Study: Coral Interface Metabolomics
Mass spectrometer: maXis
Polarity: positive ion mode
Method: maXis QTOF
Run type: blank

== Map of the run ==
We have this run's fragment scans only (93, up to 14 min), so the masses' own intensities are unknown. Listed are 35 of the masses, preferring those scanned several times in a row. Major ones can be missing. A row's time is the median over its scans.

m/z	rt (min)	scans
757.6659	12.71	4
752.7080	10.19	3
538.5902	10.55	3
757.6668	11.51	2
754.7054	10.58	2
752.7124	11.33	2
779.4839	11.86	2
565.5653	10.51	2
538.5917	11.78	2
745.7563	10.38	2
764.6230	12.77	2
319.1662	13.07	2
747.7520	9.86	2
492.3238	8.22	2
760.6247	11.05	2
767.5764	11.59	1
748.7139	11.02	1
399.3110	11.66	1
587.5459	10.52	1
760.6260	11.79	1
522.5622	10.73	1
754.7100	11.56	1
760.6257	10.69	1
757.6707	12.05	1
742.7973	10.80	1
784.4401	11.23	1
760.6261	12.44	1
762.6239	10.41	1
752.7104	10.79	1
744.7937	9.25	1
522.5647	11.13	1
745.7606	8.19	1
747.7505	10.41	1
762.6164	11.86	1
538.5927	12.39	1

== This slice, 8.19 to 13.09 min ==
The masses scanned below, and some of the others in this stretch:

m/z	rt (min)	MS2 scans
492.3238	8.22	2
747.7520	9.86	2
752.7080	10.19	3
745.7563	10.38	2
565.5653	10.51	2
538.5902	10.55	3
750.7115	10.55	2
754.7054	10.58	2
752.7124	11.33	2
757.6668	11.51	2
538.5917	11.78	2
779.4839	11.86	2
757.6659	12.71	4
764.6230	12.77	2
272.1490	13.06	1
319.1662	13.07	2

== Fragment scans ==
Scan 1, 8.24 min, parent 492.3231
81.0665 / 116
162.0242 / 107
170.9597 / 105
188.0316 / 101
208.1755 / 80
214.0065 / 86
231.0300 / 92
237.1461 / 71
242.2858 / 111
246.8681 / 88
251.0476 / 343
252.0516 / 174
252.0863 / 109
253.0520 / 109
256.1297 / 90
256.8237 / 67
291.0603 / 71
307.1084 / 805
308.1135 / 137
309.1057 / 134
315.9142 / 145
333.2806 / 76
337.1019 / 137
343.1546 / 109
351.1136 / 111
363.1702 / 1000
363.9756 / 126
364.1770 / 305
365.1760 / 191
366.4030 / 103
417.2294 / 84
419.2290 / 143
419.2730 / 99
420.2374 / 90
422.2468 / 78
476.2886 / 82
Ion formula probably C28H47NO4P+.

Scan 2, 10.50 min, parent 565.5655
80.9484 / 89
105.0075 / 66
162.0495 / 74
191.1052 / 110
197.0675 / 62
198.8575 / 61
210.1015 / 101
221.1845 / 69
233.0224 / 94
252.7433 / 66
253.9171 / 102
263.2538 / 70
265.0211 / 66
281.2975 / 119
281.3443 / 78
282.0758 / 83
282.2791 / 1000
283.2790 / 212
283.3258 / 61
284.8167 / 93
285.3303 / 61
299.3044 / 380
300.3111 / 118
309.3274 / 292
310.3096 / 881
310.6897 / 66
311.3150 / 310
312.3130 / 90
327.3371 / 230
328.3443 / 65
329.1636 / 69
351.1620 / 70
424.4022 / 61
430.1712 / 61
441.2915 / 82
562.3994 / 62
Ion formula probably C36H73N2O2+.
Structure candidates for C36H72N2O2 [M+H]+, most likely first: N-[2-(hexadecanoylamino)ethyl]octadecanamide, CCCCCCCCCCCCCCCCCC(=O)NCCNC(=O)CCCCCCCCCCCCCCC, p=0.38 | N-[4-(hexadecanoylamino)butyl]hexadecanamide, CCCCCCCCCCCCCCCC(=O)NCCCCNC(=O)CCCCCCCCCCCCCCC, p=0.14 | none of these, p=0.48
Peaks: 327.3371 C20H43N2O+ | 310.3096 C20H40NO+ | 309.3274 C20H41N2+ | 299.3044 C18H39N2O+ | 282.2791 C18H36NO+

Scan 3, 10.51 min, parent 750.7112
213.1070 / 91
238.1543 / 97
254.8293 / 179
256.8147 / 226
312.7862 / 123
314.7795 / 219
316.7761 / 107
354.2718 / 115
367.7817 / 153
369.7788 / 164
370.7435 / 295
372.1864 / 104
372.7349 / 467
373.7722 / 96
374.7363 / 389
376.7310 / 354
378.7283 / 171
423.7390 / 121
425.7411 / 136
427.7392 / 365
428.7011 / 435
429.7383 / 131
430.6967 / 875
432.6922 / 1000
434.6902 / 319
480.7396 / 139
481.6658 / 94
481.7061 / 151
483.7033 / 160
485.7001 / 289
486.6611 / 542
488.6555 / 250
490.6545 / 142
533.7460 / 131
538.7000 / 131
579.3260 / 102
Ion formula probably C51H92NO2+. Much of the strong signal is not assigned to this ion.

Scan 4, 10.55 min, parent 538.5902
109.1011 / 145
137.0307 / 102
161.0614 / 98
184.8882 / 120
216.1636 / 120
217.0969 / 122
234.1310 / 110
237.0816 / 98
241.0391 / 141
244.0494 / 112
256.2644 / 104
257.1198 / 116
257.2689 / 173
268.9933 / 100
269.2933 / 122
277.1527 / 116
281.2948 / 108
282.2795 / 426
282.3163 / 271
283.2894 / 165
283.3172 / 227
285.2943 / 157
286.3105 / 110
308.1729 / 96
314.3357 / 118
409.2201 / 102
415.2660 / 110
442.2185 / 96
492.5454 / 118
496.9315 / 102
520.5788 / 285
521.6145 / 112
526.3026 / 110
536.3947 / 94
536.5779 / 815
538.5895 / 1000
Losses from the precursor: H2O to 520.5788. Formula candidates: C36H76NO+ 0.74. The first would be C36H75NO as [M+H]+. If C36H76NO+: peaks explained: 520.5788 C36H74N+, 286.3105 C18H40NO+, 282.3163 C19H40N+, 256.2644 C16H34NO+, 109.1011 C8H13+.

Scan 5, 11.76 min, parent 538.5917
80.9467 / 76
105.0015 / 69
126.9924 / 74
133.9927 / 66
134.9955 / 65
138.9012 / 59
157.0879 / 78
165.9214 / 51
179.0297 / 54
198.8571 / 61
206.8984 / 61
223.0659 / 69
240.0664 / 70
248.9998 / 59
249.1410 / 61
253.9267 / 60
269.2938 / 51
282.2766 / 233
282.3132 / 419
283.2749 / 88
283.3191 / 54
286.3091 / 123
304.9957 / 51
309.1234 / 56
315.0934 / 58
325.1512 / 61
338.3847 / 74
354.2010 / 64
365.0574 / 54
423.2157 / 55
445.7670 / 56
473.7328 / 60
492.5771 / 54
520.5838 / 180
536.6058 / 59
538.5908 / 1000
Ion formula probably C36H76NO+.

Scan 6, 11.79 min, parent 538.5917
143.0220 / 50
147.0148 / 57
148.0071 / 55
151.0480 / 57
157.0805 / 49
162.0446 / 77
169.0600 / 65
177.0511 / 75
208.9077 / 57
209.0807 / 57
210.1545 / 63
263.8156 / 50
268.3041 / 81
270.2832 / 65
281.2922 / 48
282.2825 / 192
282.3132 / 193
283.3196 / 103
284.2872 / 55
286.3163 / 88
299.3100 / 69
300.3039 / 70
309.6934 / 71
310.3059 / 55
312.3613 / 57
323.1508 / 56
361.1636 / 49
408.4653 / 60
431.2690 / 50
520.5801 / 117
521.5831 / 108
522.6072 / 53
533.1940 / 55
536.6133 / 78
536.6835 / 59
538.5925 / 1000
Losses from the precursor: H2O to 520.5801.

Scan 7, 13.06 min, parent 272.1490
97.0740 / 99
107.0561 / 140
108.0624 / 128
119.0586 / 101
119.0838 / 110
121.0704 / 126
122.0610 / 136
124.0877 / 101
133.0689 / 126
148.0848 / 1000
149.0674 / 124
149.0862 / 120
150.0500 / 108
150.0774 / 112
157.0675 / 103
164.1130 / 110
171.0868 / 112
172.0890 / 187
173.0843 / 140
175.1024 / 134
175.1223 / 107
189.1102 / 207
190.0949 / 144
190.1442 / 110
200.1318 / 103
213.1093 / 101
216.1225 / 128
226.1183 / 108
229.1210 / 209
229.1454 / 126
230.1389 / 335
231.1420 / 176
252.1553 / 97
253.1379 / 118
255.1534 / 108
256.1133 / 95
Losses from the precursor: C2H2O to 230.1389.

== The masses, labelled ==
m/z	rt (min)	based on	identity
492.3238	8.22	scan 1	tentatively C28H47NO4P+
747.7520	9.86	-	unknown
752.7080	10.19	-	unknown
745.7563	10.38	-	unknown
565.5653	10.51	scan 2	tentatively C36H73N2O2+
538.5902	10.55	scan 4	unknown
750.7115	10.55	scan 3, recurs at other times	tentatively C51H92NO2+ (the spectrum may be mixed) (perhaps background, or a peak's tail)
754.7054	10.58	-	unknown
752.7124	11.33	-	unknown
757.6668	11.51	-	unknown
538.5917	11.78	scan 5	tentatively C36H76NO+
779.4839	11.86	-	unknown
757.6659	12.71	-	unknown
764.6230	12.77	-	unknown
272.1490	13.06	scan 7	unknown
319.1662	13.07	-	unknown